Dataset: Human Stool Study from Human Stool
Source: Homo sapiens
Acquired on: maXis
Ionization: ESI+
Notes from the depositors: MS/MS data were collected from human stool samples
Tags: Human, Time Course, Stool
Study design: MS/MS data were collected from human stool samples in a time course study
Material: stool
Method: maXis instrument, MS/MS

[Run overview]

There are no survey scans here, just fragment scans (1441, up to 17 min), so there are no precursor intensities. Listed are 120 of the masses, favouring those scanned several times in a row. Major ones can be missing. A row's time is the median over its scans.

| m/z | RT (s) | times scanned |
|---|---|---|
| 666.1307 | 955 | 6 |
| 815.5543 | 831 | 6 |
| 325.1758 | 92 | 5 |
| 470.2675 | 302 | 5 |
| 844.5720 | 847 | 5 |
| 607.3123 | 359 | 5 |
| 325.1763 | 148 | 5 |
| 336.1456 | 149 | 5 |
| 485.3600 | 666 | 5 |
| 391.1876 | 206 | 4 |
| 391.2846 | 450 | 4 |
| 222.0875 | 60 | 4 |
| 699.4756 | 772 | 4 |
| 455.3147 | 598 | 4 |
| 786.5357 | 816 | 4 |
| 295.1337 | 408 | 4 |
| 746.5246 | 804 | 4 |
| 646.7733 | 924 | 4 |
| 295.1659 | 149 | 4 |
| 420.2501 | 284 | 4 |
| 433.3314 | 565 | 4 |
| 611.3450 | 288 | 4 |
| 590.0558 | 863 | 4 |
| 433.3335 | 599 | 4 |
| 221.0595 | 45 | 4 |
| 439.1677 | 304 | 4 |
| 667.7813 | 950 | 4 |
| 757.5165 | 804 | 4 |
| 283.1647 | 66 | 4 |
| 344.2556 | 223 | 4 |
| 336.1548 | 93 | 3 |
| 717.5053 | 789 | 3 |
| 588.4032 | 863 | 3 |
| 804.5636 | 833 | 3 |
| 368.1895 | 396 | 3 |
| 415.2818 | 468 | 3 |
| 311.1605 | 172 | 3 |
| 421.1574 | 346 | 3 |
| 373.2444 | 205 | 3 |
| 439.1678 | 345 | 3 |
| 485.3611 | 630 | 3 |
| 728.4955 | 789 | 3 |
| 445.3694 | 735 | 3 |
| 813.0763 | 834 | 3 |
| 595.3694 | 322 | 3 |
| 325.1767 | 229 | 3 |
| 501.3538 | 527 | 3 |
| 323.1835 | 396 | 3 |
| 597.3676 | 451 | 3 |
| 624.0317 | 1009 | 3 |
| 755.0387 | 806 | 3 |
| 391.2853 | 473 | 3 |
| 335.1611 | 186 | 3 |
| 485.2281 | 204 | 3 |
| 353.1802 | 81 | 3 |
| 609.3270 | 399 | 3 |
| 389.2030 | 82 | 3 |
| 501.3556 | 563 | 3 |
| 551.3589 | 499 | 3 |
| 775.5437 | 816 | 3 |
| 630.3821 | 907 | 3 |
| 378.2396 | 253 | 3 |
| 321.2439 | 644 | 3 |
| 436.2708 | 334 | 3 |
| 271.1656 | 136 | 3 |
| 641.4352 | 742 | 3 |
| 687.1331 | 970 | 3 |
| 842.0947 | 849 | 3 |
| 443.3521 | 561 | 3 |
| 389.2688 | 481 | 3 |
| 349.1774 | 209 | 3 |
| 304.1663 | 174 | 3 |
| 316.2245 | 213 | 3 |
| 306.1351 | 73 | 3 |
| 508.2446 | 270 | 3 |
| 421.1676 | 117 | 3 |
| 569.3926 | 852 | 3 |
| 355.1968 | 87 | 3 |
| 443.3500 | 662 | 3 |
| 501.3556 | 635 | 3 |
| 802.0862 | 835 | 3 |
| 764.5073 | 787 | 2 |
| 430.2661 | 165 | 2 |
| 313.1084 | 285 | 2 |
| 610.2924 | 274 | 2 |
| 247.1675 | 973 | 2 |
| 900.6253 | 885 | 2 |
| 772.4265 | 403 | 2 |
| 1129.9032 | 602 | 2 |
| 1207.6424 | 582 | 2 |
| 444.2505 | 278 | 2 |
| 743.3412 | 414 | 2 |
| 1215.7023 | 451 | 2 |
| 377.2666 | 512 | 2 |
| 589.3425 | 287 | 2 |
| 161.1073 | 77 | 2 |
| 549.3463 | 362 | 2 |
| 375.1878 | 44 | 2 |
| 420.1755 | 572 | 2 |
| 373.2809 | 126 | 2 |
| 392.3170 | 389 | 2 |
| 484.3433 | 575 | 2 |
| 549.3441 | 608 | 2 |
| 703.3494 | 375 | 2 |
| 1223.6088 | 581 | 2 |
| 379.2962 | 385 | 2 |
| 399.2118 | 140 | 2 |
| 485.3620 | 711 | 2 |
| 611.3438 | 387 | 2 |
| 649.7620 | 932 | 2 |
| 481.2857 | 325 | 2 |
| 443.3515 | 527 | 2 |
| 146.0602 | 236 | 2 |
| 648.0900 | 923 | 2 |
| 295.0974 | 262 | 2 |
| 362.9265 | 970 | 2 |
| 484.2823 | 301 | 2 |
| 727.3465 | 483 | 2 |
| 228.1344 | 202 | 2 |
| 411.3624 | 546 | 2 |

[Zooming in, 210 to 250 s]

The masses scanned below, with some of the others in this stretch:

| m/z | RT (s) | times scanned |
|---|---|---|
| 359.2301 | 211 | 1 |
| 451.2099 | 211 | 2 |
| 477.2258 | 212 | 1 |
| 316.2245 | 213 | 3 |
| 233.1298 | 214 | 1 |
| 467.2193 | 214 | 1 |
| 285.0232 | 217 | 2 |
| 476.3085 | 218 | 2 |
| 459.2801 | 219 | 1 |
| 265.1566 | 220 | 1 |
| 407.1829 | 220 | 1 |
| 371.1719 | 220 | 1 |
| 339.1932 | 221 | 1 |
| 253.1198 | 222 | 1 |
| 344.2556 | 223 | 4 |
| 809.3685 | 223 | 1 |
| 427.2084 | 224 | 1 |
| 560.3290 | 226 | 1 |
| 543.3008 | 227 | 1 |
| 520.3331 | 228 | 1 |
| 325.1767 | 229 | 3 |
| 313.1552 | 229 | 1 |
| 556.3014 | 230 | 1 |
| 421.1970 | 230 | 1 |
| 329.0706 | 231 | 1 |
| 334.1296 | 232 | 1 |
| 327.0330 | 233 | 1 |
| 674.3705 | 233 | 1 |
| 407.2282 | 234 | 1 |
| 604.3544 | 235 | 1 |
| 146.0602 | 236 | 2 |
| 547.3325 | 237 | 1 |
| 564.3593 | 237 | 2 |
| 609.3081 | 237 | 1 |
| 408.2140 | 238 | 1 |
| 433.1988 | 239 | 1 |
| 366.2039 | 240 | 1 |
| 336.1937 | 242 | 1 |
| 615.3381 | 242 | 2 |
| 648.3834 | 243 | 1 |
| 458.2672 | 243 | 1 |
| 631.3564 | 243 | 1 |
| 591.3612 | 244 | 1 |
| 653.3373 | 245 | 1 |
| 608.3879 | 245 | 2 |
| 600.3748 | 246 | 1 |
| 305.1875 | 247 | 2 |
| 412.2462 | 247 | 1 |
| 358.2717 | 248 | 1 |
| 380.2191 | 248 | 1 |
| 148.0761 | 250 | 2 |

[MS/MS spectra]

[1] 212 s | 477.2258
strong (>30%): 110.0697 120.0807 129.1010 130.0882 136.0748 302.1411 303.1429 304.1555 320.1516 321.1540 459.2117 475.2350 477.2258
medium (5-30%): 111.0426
Fragments with one fitting formula: 120.0807 C8H10N+. Possible markers: 120.0807 (phenylalanine immonium). No confident formula. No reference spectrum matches.

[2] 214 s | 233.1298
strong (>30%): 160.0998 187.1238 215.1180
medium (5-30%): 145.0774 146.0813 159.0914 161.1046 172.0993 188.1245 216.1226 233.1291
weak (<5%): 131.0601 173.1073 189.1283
Ion formula probably C13H17N2O2+. This spectrum alone may not be enough to confirm it.
Peaks: 131.0601: C8H7N2+; 159.0914: C10H11N2+ (C3H6O2 lost); 160.0998: C10H12N2+•; 173.1073: C11H13N2+ (C2H4O2 lost); 187.1238: C12H15N2+ (CH2O2 lost); 215.1180: C13H15N2O+ (H2O lost); 233.1291: C13H17N2O2+ precursor

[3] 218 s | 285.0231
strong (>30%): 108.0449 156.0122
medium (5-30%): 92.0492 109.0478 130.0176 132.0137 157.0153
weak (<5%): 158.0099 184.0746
Putatively Sulfachloropyridazine (C10H9ClN4O2S, [M+H]+): Nc1ccc(S(=O)(=O)Nc2ccc(Cl)nn2)cc1 Could also be Sulfaclozine (Nc1ccc(S(=O)(=O)Nc2cncc(Cl)n2)cc1). (Benzenoids / Benzene and substituted derivatives).
Peaks: 92.0492: C6H6N+; 108.0449: C6H6NO+; 130.0176: C4H5ClN3+; 156.0122: C6H6NO2S+

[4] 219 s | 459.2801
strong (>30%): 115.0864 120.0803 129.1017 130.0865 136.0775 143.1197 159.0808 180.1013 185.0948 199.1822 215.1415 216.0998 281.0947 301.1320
Fragments with one fitting formula: 120.0803 C8H10N+, 115.0864 C5H11N2O+. Possible markers: 120.0803 (phenylalanine immonium). No confident formula. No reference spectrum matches.

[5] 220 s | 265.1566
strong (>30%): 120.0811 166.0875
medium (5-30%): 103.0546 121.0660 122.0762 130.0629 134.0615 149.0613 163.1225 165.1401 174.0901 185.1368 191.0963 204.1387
Ion formula probably C14H21N2O3+. This scan alone may not settle the call.

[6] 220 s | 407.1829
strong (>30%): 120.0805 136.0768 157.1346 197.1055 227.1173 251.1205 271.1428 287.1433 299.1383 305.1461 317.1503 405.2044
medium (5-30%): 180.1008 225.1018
Precursor loses C6H12O6 to 227.1173. Fragments with one fitting formula: 157.1346 C8H17N2O+, 136.0768 C8H10NO+, 120.0805 C8H10N+. Possible markers: 136.0768 (tyrosine immonium), 120.0805 (phenylalanine immonium). No confident formula. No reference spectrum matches.

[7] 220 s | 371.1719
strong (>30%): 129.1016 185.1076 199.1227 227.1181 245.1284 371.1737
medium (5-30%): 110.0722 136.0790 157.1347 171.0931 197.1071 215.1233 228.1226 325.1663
Precursor loses CH2O2 to 325.1663. Fragments with one fitting formula: 157.1347 C8H17N2O+. No confident formula. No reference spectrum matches.

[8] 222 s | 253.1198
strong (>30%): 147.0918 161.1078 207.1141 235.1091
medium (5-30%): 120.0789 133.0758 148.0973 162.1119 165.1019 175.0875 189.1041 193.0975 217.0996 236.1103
[M+H]+ of C12H16N2O4; best candidate, uncertain: 3-ethyl-2,5-pyrazinedipropanoic acid, CCc1nc(CCC(=O)O)cnc1CCC(=O)O. Likely class: Diazines.
Peaks: 133.0758: C8H9N2+; 147.0918: C9H11N2+; 161.1078: C10H13N2+ (C2H4O4 lost); 165.1019: C9H13N2O+ (C3H4O3 lost); 175.0875: C10H11N2O+ (C2H6O3 lost); 193.0975: C10H13N2O2+ (C2H4O2 lost); 207.1141: C11H15N2O2+ (CH2O2 lost); 235.1091: C12H15N2O3+ (H2O lost)
Possible structures for C12H16N2O4 [M+H]+ (probability): 0.50 3-ethyl-2,5-pyrazinedipropanoic acid, CCc1nc(CCC(=O)O)cnc1CCC(=O)O; 0.07 Cc1nc(CCC(=O)O)c(C)nc1CCC(=O)O; 0.43 something else

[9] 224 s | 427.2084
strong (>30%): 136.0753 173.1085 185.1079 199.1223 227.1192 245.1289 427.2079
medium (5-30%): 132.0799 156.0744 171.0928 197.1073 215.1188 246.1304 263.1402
No confident formula. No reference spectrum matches.

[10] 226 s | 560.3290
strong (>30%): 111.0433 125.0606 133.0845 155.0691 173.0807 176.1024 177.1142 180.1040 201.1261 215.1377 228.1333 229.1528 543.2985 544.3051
Ion formula probably C24H50NO13+. This scan alone may not settle the call.

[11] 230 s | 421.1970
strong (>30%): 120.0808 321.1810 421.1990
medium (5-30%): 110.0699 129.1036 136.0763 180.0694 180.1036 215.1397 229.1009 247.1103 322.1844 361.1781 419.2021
Fragments with one fitting formula: 136.0763 C8H10NO+, 120.0808 C8H10N+. Possible markers: 120.0808 (phenylalanine immonium). No confident formula. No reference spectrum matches.

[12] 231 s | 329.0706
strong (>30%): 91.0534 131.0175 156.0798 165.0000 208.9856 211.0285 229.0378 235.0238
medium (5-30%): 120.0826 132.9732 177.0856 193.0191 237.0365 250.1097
No confident formula. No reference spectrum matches.

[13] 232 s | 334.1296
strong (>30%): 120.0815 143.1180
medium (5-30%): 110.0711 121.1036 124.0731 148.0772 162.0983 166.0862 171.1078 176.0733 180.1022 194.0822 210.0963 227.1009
Fragments with one fitting formula: 120.0815 C8H10N+. Possible markers: 120.0815 (phenylalanine immonium). No confident formula. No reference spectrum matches.

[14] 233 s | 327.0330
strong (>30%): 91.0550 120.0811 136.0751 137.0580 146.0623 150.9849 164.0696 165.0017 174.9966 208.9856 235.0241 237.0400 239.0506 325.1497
Fragments with one fitting formula: 120.0811 C8H10N+, 91.0550 C7H7+. Possible markers: 120.0811 (phenylalanine immonium), 91.0550 (benzyl or tropylium). No confident formula. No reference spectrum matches.

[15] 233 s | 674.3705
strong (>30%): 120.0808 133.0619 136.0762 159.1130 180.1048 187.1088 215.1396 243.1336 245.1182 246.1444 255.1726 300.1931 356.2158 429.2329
Fragments with one fitting formula: 136.0762 C8H10NO+, 120.0808 C8H10N+. Possible markers: 136.0762 (tyrosine immonium), 120.0808 (phenylalanine immonium). No confident formula. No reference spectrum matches.

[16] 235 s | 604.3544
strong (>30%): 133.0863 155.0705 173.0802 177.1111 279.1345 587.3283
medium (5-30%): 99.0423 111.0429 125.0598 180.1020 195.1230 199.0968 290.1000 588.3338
Composition C26H54NO14+; not identified further. This scan alone may not settle the call.
Peaks: 111.0429: C6H7O2+; 125.0598: C7H9O2+; 133.0863: C6H13O3+; 155.0705: C8H11O3+; 173.0802: C8H13O4+; 177.1111: C8H17O4+; 180.1020: C10H14NO2+; 195.1230: C8H19O5+; 199.0968: C10H15O4+; 290.1000: C12H18O8+•; 587.3283: C26H51O14+ (NH3 lost)

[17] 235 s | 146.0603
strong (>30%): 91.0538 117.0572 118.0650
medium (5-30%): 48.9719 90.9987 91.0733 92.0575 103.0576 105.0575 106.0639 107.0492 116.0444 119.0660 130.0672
Ion formula probably C9H8NO+. This scan alone may not settle the call.
Peaks: 91.0538: C7H7+ (C2HNO lost); 107.0492: C7H7O+ (C2HN lost); 117.0572: C8H7N+•; 118.0650: C8H8N+ (CO lost)

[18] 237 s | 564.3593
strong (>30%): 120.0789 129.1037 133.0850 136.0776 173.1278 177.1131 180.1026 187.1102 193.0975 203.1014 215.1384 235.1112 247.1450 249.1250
Composition C24H54NO13+; not identified further. This scan alone may not settle the call.

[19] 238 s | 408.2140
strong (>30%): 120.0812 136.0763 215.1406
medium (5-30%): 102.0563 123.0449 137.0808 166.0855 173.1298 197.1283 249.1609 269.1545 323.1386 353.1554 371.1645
Ion formula probably C20H30N3O6+.
Peaks: 120.0812: C8H10N+; 123.0449: C7H7O2+; 136.0763: C8H10NO+; 166.0855: C9H12NO2+; 197.1283: C10H17N2O2+; 215.1406: C13H17N3+•; 249.1609: C14H21N2O2+; 269.1545: C18H21O2+; 323.1386: C19H19N2O3+

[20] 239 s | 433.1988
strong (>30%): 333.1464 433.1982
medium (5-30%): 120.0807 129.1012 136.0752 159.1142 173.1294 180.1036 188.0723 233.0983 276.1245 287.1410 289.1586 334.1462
Precursor loses C6H10O4 to 287.1410. Fragments with one fitting formula: 120.0807 C8H10N+. No confident formula. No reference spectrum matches.

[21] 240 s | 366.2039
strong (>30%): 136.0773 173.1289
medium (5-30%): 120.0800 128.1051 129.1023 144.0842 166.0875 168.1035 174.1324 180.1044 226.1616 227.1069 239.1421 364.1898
Ion formula probably C18H28N3O5+.
Peaks: 120.0800: C8H10N+; 129.1023: C6H13N2O+; 166.0875: C9H12NO2+; 173.1289: C8H17N2O2+; 227.1069: C15H15O2+; 239.1421: C17H19O+
Possible structures for C18H27N3O5 [M+H]+ (probability): 0.14 Ser-Leu-Phe, CC(C)CC(NC(=O)C(N)CO)C(=O)NC(Cc1ccccc1)C(=O)O; 0.07 Thr-Val-Phe, CC(C)C(NC(=O)C(N)C(C)O)C(=O)NC(Cc1ccccc1)C(=O)O; 0.07 Ser-Ile-Phe, CCC(C)C(NC(=O)C(N)CO)C(=O)NC(Cc1ccccc1)C(=O)O; 0.03 Val-Thr-Phe, CC(C)C(N)C(=O)NC(C(=O)NC(Cc1ccccc1)C(=O)O)C(C)O; 0.69 something else

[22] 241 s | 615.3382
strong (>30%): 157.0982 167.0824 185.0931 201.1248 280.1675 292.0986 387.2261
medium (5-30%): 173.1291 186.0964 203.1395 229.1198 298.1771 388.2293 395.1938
C27H47N6O10+; most likely C27H46N6O10 as [M+H]+. No structure assigned. Likely class: Polypeptides.
Peaks: 157.0982: C7H13N2O2+; 167.0824: C8H11N2O2+; 173.1291: C8H17N2O2+; 185.0931: C8H13N2O3+; 201.1248: C9H17N2O3+; 203.1395: C9H19N2O3+; 298.1771: C14H24N3O4+

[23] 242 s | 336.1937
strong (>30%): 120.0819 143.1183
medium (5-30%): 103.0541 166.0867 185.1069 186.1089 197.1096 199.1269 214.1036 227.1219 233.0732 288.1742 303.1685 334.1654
C17H26N3O4+; most likely C17H25N3O4 as [M+H]+. No structure assigned.
Peaks: 103.0541: C8H7+; 120.0819: C8H10N+; 143.1183: C7H15N2O+; 166.0867: C9H12NO2+; 185.1069: C12H13N2+
Possible structures for C17H25N3O4 [M+H]+ (probability): 0.21 Gly-Leu-Phe, CC(C)CC(NC(=O)CN)C(=O)NC(Cc1ccccc1)C(=O)O; 0.12 Val-Ala-Phe, CC(NC(=O)C(N)C(C)C)C(=O)NC(Cc1ccccc1)C(=O)O; 0.07 Ala-Val-Phe, CC(N)C(=O)NC(C(=O)NC(Cc1ccccc1)C(=O)O)C(C)C; 0.05 Leu-Gly-Phe, CC(C)CC(N)C(=O)NCC(=O)NC(Cc1ccccc1)C(=O)O; 0.04 Gly-Ile-Phe, CCC(C)C(NC(=O)CN)C(=O)NC(Cc1ccccc1)C(=O)O; 0.51 something else

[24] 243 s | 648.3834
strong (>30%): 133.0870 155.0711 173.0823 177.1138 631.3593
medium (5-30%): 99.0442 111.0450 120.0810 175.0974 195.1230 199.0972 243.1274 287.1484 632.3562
Ion formula probably C28H58NO15+.
Peaks: 99.0442: C5H7O2+; 111.0450: C6H7O2+; 133.0870: C6H13O3+; 155.0711: C8H11O3+; 175.0974: C8H15O4+; 177.1138: C11H15NO+•; 195.1230: C8H19O5+; 199.0972: C10H15O4+; 287.1484: C14H23O6+

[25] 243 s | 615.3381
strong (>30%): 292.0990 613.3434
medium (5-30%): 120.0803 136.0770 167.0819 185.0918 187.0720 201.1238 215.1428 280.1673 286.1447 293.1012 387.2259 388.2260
C27H47N6O10+; most likely C27H46N6O10 as [M+H]+. No structure assigned. Likely class: Polypeptides. This scan alone may not settle the call.
Peaks: 120.0803: C8H10N+; 167.0819: C8H11N2O2+; 185.0918: C8H13N2O3+; 201.1238: C9H17N2O3+; 215.1428: C15H19O+; 286.1447: C17H20NO3+; 292.0990: C6H18N3O10+

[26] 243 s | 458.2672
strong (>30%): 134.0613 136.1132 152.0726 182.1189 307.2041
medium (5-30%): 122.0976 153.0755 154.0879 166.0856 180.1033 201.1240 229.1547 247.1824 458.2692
Fragments with one fitting formula: 136.1132 C9H14N+. No confident formula. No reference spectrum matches.

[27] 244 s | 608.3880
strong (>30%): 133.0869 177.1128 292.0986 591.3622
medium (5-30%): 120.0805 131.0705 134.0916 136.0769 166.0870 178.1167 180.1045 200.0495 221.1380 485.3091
C26H54O14, seen as [M+NH4]+; assigned to HO-PEG13-OH, OCCOCCOCCOCCOCCOCCOCCOCCOCCOCCOCCOCCOCCO. Likely class: Organooxygen compounds.
Peaks: 131.0705: C6H11O3+; 133.0869: C6H13O3+ (*CCOCCOCCO); 166.0870: C9H12NO2+; 177.1128: C8H17O4+ (*CCOCCOCCOCCO); 221.1380: C10H21O5+ (*CCOCCOCCOCCOCCO); 591.3622: C26H55O14+ (NH3 lost)
Possible structures for C26H54O14 [M+NH4]+ (probability): 0.99 HO-PEG13-OH, OCCOCCOCCOCCOCCOCCOCCOCCOCCOCCOCCOCCOCCO; 0.01 something else

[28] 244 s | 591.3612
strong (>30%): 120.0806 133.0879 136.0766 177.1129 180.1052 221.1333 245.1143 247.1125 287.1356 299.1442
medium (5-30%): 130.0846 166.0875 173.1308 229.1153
Elutes with scan 27, and together they fit one molecule, C26H54O14, as [M+NH4]+ there and [M+H]+ here. From this scan alone: Fragments with one fitting formula: 166.0875 C9H12NO2+, 136.0766 C8H10NO+, 120.0806 C8H10N+. Possible markers: 136.0766 (tyrosine immonium), 120.0806 (phenylalanine immonium). No confident formula. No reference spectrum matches.

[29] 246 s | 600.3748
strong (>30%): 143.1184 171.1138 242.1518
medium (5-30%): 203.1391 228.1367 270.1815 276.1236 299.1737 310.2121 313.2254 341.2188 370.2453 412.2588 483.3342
C27H50N7O8+; most likely C27H49N7O8 as [M+H]+. No structure assigned.
Peaks: 143.1184: C7H15N2O+; 171.1138: C8H15N2O2+; 203.1391: C9H19N2O3+; 270.1815: C13H24N3O3+; 310.2121: C16H28N3O3+; 412.2588: C24H34N3O3+

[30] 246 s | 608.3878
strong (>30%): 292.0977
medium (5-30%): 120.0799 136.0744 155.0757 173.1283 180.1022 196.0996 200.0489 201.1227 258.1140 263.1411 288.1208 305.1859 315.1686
Ion formula probably C26H58NO14+. This scan alone may not settle the call.

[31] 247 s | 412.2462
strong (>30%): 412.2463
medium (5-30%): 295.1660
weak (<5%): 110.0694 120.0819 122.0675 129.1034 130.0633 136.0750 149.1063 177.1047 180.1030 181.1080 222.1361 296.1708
Fragments with one fitting formula: 120.0819 C8H10N+. Possible markers: 120.0819 (phenylalanine immonium). No confident formula. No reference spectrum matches.

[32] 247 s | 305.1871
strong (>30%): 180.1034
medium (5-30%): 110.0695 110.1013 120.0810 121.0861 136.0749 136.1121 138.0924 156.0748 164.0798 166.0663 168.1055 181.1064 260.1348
Fragments with one fitting formula: 138.0924 C8H12NO+, 136.1121 C9H14N+, 120.0810 C8H10N+. Possible markers: 120.0810 (phenylalanine immonium). No confident formula. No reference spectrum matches.

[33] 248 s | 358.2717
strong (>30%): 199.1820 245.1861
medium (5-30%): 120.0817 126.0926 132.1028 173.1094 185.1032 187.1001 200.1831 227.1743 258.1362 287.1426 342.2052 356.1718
Ion formula probably C18H36N3O4+. This scan alone may not settle the call.

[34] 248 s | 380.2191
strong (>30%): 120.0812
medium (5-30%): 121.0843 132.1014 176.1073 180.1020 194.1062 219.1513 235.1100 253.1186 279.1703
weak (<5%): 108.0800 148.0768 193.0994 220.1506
Ion formula probably C19H30N3O5+.
Peaks: 108.0800: C7H10N+; 120.0812: C8H10N+; 132.1014: C6H14NO2+; 148.0768: C9H10NO+; 176.1073: C11H14NO+; 180.1020: C10H14NO2+; 253.1186: C12H17N2O4+; 279.1703: C15H23N2O3+

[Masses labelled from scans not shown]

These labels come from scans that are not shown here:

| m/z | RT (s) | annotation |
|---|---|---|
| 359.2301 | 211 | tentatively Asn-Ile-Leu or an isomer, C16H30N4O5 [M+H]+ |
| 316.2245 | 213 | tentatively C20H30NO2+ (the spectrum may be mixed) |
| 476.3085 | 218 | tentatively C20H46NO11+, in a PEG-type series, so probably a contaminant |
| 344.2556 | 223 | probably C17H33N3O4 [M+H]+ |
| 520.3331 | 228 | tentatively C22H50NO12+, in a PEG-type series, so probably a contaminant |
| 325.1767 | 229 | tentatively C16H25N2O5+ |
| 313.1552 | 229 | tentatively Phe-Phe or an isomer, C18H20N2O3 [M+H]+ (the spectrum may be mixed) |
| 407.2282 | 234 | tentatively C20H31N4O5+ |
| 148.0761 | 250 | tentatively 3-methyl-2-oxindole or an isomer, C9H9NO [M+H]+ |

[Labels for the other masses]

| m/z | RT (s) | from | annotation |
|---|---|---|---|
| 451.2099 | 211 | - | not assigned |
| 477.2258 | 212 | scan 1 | not assigned |
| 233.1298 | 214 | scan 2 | tentatively C13H17N2O2+ |
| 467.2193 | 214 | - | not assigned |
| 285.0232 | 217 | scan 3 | putatively Sulfachloropyridazine or an isomer, C10H9ClN4O2S [M+H]+, often an added standard |
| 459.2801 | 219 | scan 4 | not assigned |
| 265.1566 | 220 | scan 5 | tentatively C14H21N2O3+ |
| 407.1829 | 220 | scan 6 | not assigned |
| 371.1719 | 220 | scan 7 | not assigned |
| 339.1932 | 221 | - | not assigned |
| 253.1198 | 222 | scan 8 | tentatively 3-ethyl-2,5-pyrazinedipropanoic acid, C12H16N2O4 [M+H]+ |
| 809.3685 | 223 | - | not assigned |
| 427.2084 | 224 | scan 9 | not assigned |
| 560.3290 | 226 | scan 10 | tentatively C24H50NO13+, in a PEG-type series, so probably a contaminant |
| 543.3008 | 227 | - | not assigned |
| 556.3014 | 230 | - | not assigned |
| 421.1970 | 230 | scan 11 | not assigned |
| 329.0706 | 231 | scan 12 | not assigned |
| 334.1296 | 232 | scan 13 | not assigned |
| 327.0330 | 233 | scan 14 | not assigned |
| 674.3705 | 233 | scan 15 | not assigned |
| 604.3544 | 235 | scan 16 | probably C26H54NO14+, in a PEG-type series, so probably a contaminant |
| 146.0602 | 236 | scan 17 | tentatively C9H8NO+ |
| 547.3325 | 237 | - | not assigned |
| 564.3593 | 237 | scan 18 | probably C24H54NO13+, in a PEG-type series, so probably a contaminant |
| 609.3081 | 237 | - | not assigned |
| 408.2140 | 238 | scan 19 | tentatively C20H30N3O6+ |
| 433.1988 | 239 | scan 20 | not assigned |
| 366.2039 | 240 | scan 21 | tentatively C18H28N3O5+ |
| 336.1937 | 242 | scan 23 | probably C17H25N3O4 [M+H]+ |
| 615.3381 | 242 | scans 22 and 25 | probably C27H46N6O10 [M+H]+ |
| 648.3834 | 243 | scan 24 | tentatively C28H58NO15+, in a PEG-type series, so probably a contaminant |
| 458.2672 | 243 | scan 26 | not assigned |
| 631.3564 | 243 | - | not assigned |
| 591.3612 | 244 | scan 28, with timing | probably [M+H]+ of the molecule that gives 608.3879 (HO-PEG13-OH), usually a lab contaminant |
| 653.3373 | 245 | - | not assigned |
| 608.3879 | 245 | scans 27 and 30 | HO-PEG13-OH, C26H54O14 [M+NH4]+, usually a lab contaminant |
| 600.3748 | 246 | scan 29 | probably C27H49N7O8 [M+H]+ |
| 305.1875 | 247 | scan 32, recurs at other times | not assigned (perhaps background, or a peak's tail) |
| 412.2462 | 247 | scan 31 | not assigned |
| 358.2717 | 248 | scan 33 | tentatively C18H36N3O4+ |
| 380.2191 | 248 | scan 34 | tentatively C19H30N3O5+ |

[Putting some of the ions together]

- At 245 s, 2 masses probably come from one molecule, HO-PEG13-OH (C26H54O14), usually a lab contaminant: 608.3879 [M+NH4]+ and 591.3612 [M+H]+.